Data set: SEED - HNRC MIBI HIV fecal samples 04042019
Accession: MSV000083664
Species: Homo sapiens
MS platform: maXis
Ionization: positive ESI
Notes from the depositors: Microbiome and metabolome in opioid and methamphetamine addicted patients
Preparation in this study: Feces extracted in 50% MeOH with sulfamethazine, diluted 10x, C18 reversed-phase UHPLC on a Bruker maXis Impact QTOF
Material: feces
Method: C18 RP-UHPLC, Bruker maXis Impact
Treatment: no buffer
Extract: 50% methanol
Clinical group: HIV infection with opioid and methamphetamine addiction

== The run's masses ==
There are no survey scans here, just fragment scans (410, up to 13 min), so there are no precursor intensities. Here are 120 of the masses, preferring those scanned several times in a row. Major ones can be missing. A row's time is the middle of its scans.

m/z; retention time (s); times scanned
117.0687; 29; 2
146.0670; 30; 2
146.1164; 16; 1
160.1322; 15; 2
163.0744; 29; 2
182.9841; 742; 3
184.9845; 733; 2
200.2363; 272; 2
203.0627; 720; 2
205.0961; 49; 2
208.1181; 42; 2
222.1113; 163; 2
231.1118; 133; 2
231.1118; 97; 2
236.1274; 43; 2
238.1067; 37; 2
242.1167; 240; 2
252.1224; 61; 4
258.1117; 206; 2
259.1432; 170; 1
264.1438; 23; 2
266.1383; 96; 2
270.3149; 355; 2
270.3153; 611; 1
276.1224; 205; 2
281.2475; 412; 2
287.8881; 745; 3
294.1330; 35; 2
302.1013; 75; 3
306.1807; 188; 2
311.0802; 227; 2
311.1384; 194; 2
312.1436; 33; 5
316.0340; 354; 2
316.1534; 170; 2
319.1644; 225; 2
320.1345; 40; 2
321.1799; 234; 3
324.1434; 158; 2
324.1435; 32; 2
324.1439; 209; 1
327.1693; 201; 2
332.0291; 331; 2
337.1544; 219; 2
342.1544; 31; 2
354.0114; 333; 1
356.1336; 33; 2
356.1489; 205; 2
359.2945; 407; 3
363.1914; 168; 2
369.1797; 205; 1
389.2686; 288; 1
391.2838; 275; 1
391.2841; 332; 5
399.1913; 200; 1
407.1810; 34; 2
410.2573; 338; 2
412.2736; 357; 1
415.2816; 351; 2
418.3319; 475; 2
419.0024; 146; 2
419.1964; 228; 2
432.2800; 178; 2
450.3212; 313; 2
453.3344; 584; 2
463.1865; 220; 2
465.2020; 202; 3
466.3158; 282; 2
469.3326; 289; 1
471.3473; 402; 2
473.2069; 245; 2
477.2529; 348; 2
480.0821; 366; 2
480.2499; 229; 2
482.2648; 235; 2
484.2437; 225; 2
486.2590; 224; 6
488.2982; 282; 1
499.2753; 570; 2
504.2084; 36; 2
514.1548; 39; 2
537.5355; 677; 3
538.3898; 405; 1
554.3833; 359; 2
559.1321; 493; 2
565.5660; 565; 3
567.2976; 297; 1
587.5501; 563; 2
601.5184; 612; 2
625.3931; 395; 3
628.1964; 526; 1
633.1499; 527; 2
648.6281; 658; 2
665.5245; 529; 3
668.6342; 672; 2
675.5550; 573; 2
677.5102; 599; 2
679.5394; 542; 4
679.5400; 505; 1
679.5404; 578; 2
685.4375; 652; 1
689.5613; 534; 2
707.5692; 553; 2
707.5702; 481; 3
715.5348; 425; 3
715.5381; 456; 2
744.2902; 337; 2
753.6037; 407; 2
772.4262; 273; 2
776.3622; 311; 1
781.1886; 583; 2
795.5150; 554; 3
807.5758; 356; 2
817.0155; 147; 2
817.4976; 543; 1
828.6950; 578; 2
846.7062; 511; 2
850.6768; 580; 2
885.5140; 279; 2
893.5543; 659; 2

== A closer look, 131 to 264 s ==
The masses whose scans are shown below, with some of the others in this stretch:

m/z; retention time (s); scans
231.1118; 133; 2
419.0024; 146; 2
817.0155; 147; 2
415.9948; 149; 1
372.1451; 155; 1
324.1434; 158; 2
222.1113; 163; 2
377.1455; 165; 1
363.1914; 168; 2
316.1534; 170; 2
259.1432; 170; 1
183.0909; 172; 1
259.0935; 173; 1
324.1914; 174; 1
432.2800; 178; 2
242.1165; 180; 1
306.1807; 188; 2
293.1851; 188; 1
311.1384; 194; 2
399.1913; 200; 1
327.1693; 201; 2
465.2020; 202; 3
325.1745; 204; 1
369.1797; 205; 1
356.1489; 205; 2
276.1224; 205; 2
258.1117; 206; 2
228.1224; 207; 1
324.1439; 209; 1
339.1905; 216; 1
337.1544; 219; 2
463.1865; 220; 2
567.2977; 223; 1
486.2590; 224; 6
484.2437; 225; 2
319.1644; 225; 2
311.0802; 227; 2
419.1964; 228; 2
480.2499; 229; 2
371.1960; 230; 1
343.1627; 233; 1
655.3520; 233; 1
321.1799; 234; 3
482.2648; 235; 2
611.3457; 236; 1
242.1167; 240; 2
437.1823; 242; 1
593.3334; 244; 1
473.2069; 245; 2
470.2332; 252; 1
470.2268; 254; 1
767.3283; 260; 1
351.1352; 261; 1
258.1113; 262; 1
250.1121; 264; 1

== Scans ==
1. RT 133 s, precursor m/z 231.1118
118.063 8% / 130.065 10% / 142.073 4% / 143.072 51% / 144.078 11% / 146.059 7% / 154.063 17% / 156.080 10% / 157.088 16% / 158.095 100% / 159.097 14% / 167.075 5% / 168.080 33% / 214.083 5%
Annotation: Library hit: Tetrahydroharman-3-carboxylic acid; C13H14N2O2; [M+H]+; CC1NC(C(=O)O)Cc2c1[nH]c1ccccc21. Class: Harmala alkaloids.
Annotated peaks: m/z 118.063 C8H8N+; m/z 130.065 C9H8N+ indolylmethyl (quinolinium); m/z 144.078 C10H10N+; m/z 146.059 C9H8NO+; m/z 154.063 C11H8N+; m/z 156.080 C11H10N+; m/z 158.095 C11H12N+; m/z 168.080 C12H10N+; m/z 214.083 C13H12NO2+

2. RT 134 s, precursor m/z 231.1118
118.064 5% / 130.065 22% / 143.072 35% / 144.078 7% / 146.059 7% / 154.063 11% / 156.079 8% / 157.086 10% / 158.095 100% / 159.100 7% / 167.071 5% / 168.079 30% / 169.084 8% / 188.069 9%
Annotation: Level 2: Tetrahydroharman-3-carboxylic acid | C13H14N2O2 | [M+H]+ | CC1NC(C(=O)O)Cc2c1[nH]c1ccccc21. Belongs to Harmala alkaloids.
Annotated peaks: m/z 118.064 C8H8N+; m/z 130.065 C9H8N+ indolylmethyl (quinolinium); m/z 146.059 C9H8NO+; m/z 154.063 C11H8N+; m/z 156.079 C11H10N+; m/z 158.095 C11H12N+; m/z 168.079 C12H10N+; m/z 188.069 C11H10NO2+

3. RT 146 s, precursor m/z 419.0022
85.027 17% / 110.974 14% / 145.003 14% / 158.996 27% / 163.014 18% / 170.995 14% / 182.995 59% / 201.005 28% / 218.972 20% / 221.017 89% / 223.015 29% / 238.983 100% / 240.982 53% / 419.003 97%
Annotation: C12H19Cl3O8, [M+Na]+: Sucralose or an isomer (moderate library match). OCC1OC(OC2(CCl)OC(CCl)C(O)C2O)C(O)C(O)C1Cl. (Organic oxygen compounds > Organooxygen compounds).
Annotated peaks: m/z 85.027 C4H5O2+; m/z 419.003 C12H19Cl3NaO8+ (precursor)

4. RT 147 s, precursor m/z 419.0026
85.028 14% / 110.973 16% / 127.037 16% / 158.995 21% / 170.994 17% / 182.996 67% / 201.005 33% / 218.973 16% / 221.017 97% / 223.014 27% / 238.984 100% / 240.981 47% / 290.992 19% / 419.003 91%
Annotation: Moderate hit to Sucralose, OCC1OC(OC2(CCl)OC(CCl)C(O)C2O)C(O)C(O)C1Cl; C12H19Cl3O8 as [M+Na]+. The formula is firmer than the structure. (Organooxygen compounds).
Annotated peaks: m/z 85.028 C4H5O2+; m/z 127.037 C6H7O3+; m/z 221.017 C6H11ClNaO5+; m/z 419.003 C12H19Cl3NaO8+ (precursor)

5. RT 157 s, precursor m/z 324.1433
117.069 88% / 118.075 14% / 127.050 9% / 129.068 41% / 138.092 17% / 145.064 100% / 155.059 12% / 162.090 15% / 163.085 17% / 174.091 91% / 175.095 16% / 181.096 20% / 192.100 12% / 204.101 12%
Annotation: Losses from the precursor: C5H8O4 to 192.100, C6H10O5 to 162.090. Fragments with one fitting formula: 138.092 C8H12NO+. No formula scored well. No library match.

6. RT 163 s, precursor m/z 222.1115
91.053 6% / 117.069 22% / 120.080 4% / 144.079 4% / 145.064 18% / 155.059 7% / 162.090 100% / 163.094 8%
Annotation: C12H16NO3+; most likely C12H15NO3 as [M+H]+. No structure assigned.
Possible structures for C12H15NO3 [M+H]+ (probability): 4-acetamido-3-phenylbutanoic acid, CC(=O)NCC(CC(=O)O)c1ccccc1 0.19; something else 0.81
Annotated peaks: m/z 91.053 C7H7+; m/z 117.069 C9H9+; m/z 120.080 C8H10N+; m/z 145.064 C10H9O+; m/z 162.090 C10H12NO+

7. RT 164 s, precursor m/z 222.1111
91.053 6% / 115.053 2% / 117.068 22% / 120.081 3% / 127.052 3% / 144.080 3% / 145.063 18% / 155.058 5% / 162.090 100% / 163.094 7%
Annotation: C12H16NO3+; most likely C12H15NO3 as [M+H]+. No structure assigned.
Possible structures for C12H15NO3 [M+H]+ (probability): 4-acetamido-3-phenylbutanoic acid, CC(=O)NCC(CC(=O)O)c1ccccc1 0.19; something else 0.81
Annotated peaks: m/z 91.053 C7H7+; m/z 117.068 C9H9+; m/z 145.063 C10H9O+; m/z 162.090 C10H12NO+

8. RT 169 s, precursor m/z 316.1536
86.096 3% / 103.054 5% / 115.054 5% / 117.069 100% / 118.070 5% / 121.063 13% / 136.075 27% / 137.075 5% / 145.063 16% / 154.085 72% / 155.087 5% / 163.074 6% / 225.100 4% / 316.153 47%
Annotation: Ion formula probably C18H22NO4+.
Annotated peaks: m/z 103.054 C8H7+; m/z 115.054 C9H7+; m/z 117.069 C9H9+; m/z 121.063 C8H9O+; m/z 136.075 C8H10NO+; m/z 145.063 C10H9O+; m/z 154.085 C8H12NO2+; m/z 163.074 C10H11O2+; m/z 316.153 C18H22NO4+ (precursor)

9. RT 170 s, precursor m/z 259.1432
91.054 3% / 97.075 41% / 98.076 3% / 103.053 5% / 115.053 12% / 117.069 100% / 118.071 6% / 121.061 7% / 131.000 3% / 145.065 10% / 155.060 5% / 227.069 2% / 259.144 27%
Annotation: C15H19N2O2+; most likely C15H18N2O2 as [M+H]+. No structure assigned.
Annotated peaks: m/z 97.075 C5H9N2+; m/z 103.053 C8H7+; m/z 115.053 C9H7+; m/z 117.069 C9H9+; m/z 145.065 C10H9O+; m/z 155.060 C10H7N2+; m/z 259.144 C15H19N2O2+ (precursor)

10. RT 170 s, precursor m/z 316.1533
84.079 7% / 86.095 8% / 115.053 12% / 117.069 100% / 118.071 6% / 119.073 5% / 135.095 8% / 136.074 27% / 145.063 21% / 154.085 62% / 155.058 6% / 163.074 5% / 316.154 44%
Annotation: Ion formula probably C18H22NO4+.
Annotated peaks: m/z 84.079 C5H10N+; m/z 86.095 C5H12N+; m/z 115.053 C9H7+; m/z 117.069 C9H9+; m/z 136.074 C8H10NO+; m/z 145.063 C10H9O+; m/z 154.085 C8H12NO2+; m/z 163.074 C10H11O2+; m/z 316.154 C18H22NO4+ (precursor)

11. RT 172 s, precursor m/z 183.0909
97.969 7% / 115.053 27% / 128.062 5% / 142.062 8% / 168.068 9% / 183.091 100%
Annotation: [M+H]+ of C12H10N2; best candidate, uncertain: Harman, Cc1nccc2c1[nH]c1ccccc12.
Possible structures for C12H10N2 [M+H]+ (probability): Harman, Cc1nccc2c1[nH]c1ccccc12 0.66; Marinoquinoline A, Cc1nc2ccccc2c2cc[nH]c12 0.05; 2,6-dimethylpyrrolo[3,2-f]indole, CC1=Cc2cc3c(cc2=N1)N=C(C)C=3 0.04; something else 0.25
Annotated peaks: m/z 115.053 C9H7+; m/z 183.091 C12H11N2+ (precursor)

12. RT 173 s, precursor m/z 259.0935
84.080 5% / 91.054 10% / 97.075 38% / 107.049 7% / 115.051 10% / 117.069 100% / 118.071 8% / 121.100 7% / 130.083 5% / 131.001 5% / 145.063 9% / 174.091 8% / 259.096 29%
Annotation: Fragments with one fitting formula: 91.054 C7H7+, 84.080 C5H10N+. No formula scored well. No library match.

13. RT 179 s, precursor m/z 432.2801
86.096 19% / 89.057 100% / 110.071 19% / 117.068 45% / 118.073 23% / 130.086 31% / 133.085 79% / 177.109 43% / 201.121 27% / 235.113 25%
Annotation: Ion formula C18H42NO10+; adduct and structure open. Class: Organooxygen compounds. This scan alone may not settle the call.
Annotated peaks: m/z 117.068 C9H9+; m/z 133.085 C6H13O3+; m/z 177.109 C8H17O4+

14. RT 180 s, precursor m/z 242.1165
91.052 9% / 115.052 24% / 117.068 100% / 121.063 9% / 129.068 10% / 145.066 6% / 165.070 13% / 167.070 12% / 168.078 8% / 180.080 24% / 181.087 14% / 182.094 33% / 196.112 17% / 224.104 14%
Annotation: Ion formula C15H16NO2+; adduct and structure open.
Annotated peaks: m/z 91.052 C7H7+; m/z 115.052 C9H7+; m/z 117.068 C9H9+; m/z 121.063 C8H9O+; m/z 129.068 C10H9+; m/z 165.070 C13H9+; m/z 180.080 C13H10N+; m/z 182.094 C13H12N+; m/z 196.112 C14H14N+; m/z 224.104 C15H14NO+

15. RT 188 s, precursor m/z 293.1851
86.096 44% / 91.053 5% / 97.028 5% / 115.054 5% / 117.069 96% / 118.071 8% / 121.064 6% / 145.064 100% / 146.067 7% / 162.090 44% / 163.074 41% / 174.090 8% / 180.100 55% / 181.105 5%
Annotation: C16H25N2O3+; most likely C16H24N2O3 as [M+H]+. No structure assigned. Class: Carboxylic acids and derivatives.
Possible structures for C16H24N2O3 [M+H]+ (probability): CCC(C)C(N)C(=O)NC(CCC(=O)O)c1ccccc1 0.10; CC(C)CC(N)C(=O)NC(CCC(=O)O)c1ccccc1 0.05; 4-(2-aminohexanoylamino)-4-phenylbutanoic acid, CCCCC(N)C(=O)NC(CCC(=O)O)c1ccccc1 0.04; 4-[[2-(butan-2-ylamino)acetyl]amino]-4-phenylbutanoic acid, CCC(C)NCC(=O)NC(CCC(=O)O)c1ccccc1 0.04; something else 0.77
Annotated peaks: m/z 86.096 C5H12N+; m/z 91.053 C7H7+; m/z 97.028 C5H5O2+; m/z 115.054 C9H7+; m/z 117.069 C9H9+; m/z 121.064 C8H9O+; m/z 145.064 C10H9O+; m/z 162.090 C10H12NO+; m/z 163.074 C10H11O2+; m/z 174.090 C11H12NO+; m/z 180.100 C10H14NO2+

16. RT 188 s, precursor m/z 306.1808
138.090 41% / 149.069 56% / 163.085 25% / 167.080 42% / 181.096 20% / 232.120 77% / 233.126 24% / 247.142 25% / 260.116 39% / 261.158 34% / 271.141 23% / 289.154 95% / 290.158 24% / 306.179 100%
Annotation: Ion formula probably C16H24N3O3+.
Annotated peaks: m/z 138.090 C8H12NO+; m/z 149.069 C8H9N2O+; m/z 163.085 C9H11N2O+; m/z 167.080 C8H11N2O2+; m/z 181.096 C9H13N2O2+; m/z 247.142 C14H19N2O2+; m/z 261.158 C15H21N2O2+; m/z 271.141 C16H19N2O2+; m/z 289.154 C16H21N2O3+; m/z 306.179 C16H24N3O3+ (precursor)

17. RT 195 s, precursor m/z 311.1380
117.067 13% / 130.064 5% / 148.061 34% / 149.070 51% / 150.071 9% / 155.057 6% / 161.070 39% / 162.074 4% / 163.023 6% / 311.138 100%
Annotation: Ion formula probably C18H19N2O3+.
Annotated peaks: m/z 130.064 C9H8N+; m/z 149.070 C8H9N2O+; m/z 161.070 C9H9N2O+; m/z 311.138 C18H19N2O3+ (precursor)

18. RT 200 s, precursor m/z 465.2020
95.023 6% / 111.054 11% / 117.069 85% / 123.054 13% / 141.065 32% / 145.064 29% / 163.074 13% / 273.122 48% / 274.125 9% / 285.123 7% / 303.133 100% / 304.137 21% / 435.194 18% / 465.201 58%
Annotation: Fragments with one fitting formula: 111.054 C5H7N2O+. Tentative formulas, best first: C26H29N2O6+, score 0.16. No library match.

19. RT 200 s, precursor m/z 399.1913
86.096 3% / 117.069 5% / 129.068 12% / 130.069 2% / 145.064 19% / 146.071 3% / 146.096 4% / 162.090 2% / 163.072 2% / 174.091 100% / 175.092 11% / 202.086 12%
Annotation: Ion formula probably C22H27N2O5+.
Annotated peaks: m/z 117.069 C9H9+; m/z 129.068 C10H9+; m/z 145.064 C10H9O+; m/z 146.096 C10H12N+; m/z 174.091 C11H12NO+; m/z 202.086 C12H12NO2+

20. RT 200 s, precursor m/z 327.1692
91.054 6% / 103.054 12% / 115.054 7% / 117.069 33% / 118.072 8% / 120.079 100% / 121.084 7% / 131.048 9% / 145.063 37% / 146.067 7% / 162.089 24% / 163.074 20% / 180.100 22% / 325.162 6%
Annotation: C19H23N2O3+; most likely C19H22N2O3 as [M+H]+. No structure assigned.
Possible structures for C19H22N2O3 [M+H]+ (probability): COC(=O)C(Cc1ccccc1)NC(=O)C(N)Cc1ccccc1 0.16; something else 0.84
Annotated peaks: m/z 91.054 C7H7+; m/z 103.054 C8H7+; m/z 115.054 C9H7+; m/z 117.069 C9H9+; m/z 120.079 C8H10N+; m/z 131.048 C9H7O+; m/z 145.063 C10H9O+; m/z 162.089 C10H12NO+; m/z 163.074 C10H11O2+; m/z 180.100 C10H14NO2+

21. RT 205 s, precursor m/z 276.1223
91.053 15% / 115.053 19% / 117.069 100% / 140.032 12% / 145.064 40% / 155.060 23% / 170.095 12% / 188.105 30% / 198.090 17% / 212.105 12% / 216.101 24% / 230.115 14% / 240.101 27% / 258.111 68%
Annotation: C15H18NO4+; most likely C15H17NO4 as [M+H]+. No structure assigned.
Annotated peaks: m/z 91.053 C7H7+; m/z 115.053 C9H7+; m/z 117.069 C9H9+; m/z 140.032 C6H6NO3+; m/z 145.064 C10H9O+; m/z 170.095 C12H12N+; m/z 188.105 C12H14NO+; m/z 198.090 C13H12NO+; m/z 212.105 C14H14NO+; m/z 216.101 C13H14NO2+; m/z 230.115 C14H16NO2+; m/z 240.101 C15H14NO2+; m/z 258.111 C15H16NO3+

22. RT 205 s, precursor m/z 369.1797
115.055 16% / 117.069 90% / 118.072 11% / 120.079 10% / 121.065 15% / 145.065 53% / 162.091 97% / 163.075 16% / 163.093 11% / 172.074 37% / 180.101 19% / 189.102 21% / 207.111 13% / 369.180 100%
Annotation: C21H25N2O4+; most likely C21H24N2O4 as [M+H]+. No structure assigned.
Annotated peaks: m/z 117.069 C9H9+; m/z 120.079 C8H10N+; m/z 121.065 C8H9O+; m/z 145.065 C10H9O+; m/z 162.091 C10H12NO+; m/z 163.075 C10H11O2+; m/z 172.074 C11H10NO+; m/z 180.101 C10H14NO2+; m/z 189.102 C11H13N2O+; m/z 207.111 C11H15N2O2+; m/z 369.180 C21H25N2O4+ (precursor)

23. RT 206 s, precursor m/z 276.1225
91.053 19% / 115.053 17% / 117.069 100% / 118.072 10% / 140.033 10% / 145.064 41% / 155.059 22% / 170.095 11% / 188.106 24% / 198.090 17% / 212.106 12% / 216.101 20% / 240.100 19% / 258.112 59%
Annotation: C15H18NO4+; most likely C15H17NO4 as [M+H]+. No structure assigned.
Annotated peaks: m/z 91.053 C7H7+; m/z 115.053 C9H7+; m/z 117.069 C9H9+; m/z 140.033 C6H6NO3+; m/z 145.064 C10H9O+; m/z 170.095 C12H12N+; m/z 188.106 C12H14NO+; m/z 198.090 C13H12NO+; m/z 212.106 C14H14NO+; m/z 216.101 C13H14NO2+; m/z 240.100 C15H14NO2+; m/z 258.112 C15H16NO3+

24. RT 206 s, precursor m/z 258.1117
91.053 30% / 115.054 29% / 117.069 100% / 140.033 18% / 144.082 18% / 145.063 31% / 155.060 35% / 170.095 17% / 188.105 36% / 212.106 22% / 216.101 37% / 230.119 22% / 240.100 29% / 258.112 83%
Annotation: Comes out with scan 21, and together they fit one molecule, C15H17NO4, as [M+H]+ there and [M+H-H2O]+ here. So this ion is probably C15H16NO3+.
Annotated peaks: m/z 91.053 C7H7+; m/z 115.054 C9H7+; m/z 117.069 C9H9+; m/z 140.033 C6H6NO3+; m/z 145.063 C10H9O+; m/z 170.095 C12H12N+; m/z 188.105 C12H14NO+; m/z 212.106 C14H14NO+; m/z 216.101 C13H14NO2+; m/z 240.100 C15H14NO2+; m/z 258.112 C15H16NO3+ (precursor)

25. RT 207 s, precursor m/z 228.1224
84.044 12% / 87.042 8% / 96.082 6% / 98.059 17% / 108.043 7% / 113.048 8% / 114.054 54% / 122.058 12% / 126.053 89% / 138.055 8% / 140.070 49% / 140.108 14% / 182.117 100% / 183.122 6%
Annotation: C11H18NO4+; most likely C11H17NO4 as [M+H]+. No structure assigned. Class: Carboxylic acids and derivatives.
Annotated peaks: m/z 84.044 C4H6NO+; m/z 98.059 C5H8NO+; m/z 108.043 C6H6NO+; m/z 114.054 C5H8NO2+; m/z 126.053 C6H8NO2+; m/z 138.055 C7H8NO2+; m/z 140.070 C7H10NO2+; m/z 182.117 C10H16NO2+

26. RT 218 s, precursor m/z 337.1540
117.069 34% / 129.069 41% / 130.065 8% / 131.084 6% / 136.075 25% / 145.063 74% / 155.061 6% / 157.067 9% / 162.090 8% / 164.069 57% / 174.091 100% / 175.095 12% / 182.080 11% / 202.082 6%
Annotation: Fragments with one fitting formula: 130.065 C9H8N+, 129.069 C10H9+. No formula scored well. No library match.

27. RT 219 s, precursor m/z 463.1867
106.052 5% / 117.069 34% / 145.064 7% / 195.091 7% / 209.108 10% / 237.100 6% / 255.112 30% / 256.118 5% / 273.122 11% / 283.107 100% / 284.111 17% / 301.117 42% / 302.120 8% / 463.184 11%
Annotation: Tentative formulas, best first: C26H27N2O6+, score 0.09. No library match.

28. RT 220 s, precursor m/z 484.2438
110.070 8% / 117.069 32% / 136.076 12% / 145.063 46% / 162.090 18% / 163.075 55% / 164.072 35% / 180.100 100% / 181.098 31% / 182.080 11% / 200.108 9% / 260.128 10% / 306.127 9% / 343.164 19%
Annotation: Fragments with one fitting formula: 136.076 C8H10NO+, 117.069 C9H9+. No formula scored well. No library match.

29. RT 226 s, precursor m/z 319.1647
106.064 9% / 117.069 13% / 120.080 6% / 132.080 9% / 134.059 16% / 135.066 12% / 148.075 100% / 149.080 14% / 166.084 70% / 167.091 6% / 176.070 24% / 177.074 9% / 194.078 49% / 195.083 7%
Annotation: C17H23N2O4+; most likely C17H22N2O4 as [M+H]+. No structure assigned.
Annotated peaks: m/z 106.064 C7H8N+; m/z 117.069 C9H9+; m/z 120.080 C8H10N+; m/z 132.080 C9H10N+; m/z 134.059 C8H8NO+; m/z 148.075 C9H10NO+; m/z 166.084 C9H12NO2+; m/z 176.070 C10H10NO2+; m/z 194.078 C10H12NO3+

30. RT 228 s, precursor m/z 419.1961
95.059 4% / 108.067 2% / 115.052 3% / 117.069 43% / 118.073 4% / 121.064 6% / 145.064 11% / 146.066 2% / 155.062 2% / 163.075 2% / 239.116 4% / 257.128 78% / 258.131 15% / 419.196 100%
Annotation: Fragments with one fitting formula: 117.069 C9H9+. Tentative formulas, best first: C22H28FN2O5+, score 0.89. If right, neutral C22H27FN2O5, [M+H]+. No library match.

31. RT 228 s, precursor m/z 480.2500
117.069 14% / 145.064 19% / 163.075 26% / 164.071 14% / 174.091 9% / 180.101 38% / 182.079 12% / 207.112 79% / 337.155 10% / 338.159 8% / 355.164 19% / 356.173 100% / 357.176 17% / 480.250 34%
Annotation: Fragments with one fitting formula: 117.069 C9H9+. Tentative formulas, best first: C27H34N3O5+, score 0.18. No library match.

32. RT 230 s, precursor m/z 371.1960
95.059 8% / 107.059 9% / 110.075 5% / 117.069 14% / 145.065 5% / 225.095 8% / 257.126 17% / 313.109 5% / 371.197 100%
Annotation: Ion formula probably C21H27N2O4+.
Annotated peaks: m/z 95.059 C5H7N2+; m/z 107.059 C6H7N2+; m/z 117.069 C9H9+; m/z 145.065 C10H9O+; m/z 257.126 C15H17N2O2+; m/z 371.197 C21H27N2O4+ (precursor)

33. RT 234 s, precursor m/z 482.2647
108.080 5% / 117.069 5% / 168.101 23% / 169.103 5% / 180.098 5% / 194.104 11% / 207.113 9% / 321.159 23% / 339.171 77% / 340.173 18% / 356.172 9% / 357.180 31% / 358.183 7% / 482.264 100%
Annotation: [M+H]+ of C27H35N3O5; a weak lead is CN(C(=O)OCc1c(-c2ccc(C34CCC(CC(=O)O)(CC3)OC4)cc2)cnn1C)C1CCCC1 or something close to it.
Annotated peaks: m/z 108.080 C7H10N+; m/z 117.069 C9H9+; m/z 168.101 C9H14NO2+; m/z 207.113 C11H15N2O2+; m/z 482.264 C27H36N3O5+ (precursor)

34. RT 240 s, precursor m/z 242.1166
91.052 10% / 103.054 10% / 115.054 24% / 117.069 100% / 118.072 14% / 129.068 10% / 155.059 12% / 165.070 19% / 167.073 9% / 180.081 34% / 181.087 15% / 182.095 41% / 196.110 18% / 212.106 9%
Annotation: Ion formula C15H16NO2+; adduct and structure open.
Annotated peaks: m/z 103.054 C8H7+; m/z 115.054 C9H7+; m/z 117.069 C9H9+; m/z 129.068 C10H9+; m/z 165.070 C13H9+; m/z 180.081 C13H10N+; m/z 182.095 C13H12N+; m/z 196.110 C14H14N+; m/z 212.106 C14H14NO+

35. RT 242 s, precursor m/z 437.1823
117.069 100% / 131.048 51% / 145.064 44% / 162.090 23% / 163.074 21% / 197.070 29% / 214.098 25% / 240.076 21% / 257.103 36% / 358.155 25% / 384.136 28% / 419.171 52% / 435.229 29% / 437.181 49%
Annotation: Losses from the precursor: H2O to 419.171. No formula scored well. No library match.

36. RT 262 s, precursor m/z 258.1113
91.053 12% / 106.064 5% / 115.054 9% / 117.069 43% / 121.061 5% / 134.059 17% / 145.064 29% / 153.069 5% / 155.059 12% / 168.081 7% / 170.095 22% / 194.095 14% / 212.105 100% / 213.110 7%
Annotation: C15H16NO3+; most likely C15H15NO3 as [M+H]+. No structure assigned.
Annotated peaks: m/z 91.053 C7H7+; m/z 106.064 C7H8N+; m/z 115.054 C9H7+; m/z 117.069 C9H9+; m/z 134.059 C8H8NO+; m/z 145.064 C10H9O+; m/z 153.069 C12H9+; m/z 168.081 C12H10N+; m/z 170.095 C12H12N+; m/z 194.095 C14H12N+; m/z 212.105 C14H14NO+

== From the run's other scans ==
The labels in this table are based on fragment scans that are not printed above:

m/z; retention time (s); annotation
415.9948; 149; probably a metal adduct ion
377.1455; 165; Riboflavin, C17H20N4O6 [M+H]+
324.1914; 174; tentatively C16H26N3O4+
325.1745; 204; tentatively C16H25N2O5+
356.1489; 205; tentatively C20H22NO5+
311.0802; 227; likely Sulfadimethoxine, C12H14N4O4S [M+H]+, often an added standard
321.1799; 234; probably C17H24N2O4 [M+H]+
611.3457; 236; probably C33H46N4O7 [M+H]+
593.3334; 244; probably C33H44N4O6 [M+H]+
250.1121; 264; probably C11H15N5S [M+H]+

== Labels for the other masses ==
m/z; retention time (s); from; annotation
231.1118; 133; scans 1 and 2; putatively Tetrahydroharman-3-carboxylic acid, C13H14N2O2 [M+H]+
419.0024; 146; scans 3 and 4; tentatively Sucralose or an isomer, C12H19Cl3O8 [M+Na]+
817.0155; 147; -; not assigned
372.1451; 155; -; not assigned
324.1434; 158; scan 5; not assigned
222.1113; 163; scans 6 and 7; probably C12H15NO3 [M+H]+
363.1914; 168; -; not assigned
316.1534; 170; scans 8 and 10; tentatively C18H22NO4+
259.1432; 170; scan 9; probably C15H18N2O2 [M+H]+
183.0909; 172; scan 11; tentatively Harman, C12H10N2 [M+H]+
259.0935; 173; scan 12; not assigned
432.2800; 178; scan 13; probably C18H42NO10+
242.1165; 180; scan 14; C15H16NO2+
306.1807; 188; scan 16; tentatively C16H24N3O3+
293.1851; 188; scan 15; probably C16H24N2O3 [M+H]+
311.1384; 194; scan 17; tentatively C18H19N2O3+
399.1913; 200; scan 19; tentatively C22H27N2O5+
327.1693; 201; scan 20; probably C19H22N2O3 [M+H]+
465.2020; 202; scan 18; not assigned
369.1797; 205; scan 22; probably C21H24N2O4 [M+H]+
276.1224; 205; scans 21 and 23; probably C15H17NO4 [M+H]+
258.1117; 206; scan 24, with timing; probably [M+H-H2O]+ of the molecule that gives 276.1224 (C15H17NO4)
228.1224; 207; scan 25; probably C11H17NO4 [M+H]+
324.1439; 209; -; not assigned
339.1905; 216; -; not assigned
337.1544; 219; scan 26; not assigned
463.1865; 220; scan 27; not assigned
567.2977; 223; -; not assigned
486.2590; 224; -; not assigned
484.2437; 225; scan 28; not assigned
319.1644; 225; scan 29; probably C17H22N2O4 [M+H]+
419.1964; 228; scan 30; not assigned
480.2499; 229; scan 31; not assigned
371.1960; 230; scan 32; tentatively C21H27N2O4+
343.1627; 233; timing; probably [M+Na]+ of the molecule that gives 321.1799 (C17H24N2O4)
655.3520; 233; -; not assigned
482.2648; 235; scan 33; tentatively CN(C(=O)OCc1c(-c2ccc(C34CCC(CC(=O)O)(CC3)OC4)cc2)cnn1C)C1CCCC1 or an isomer, C27H35N3O5 [M+H]+
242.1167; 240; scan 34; C15H16NO2+
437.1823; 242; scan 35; not assigned
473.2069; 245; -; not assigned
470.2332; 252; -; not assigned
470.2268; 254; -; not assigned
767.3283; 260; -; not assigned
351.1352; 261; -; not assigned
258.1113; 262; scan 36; probably C15H15NO3 [M+H]+

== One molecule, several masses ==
- At 205 s, 2 masses probably come from one molecule, C15H17NO4: 276.1224 [M+H]+ and 258.1117 [M+H-H2O]+.
- At 234 s, 2 masses probably come from one molecule, C17H24N2O4: 321.1799 [M+H]+ and 343.1627 [M+Na]+.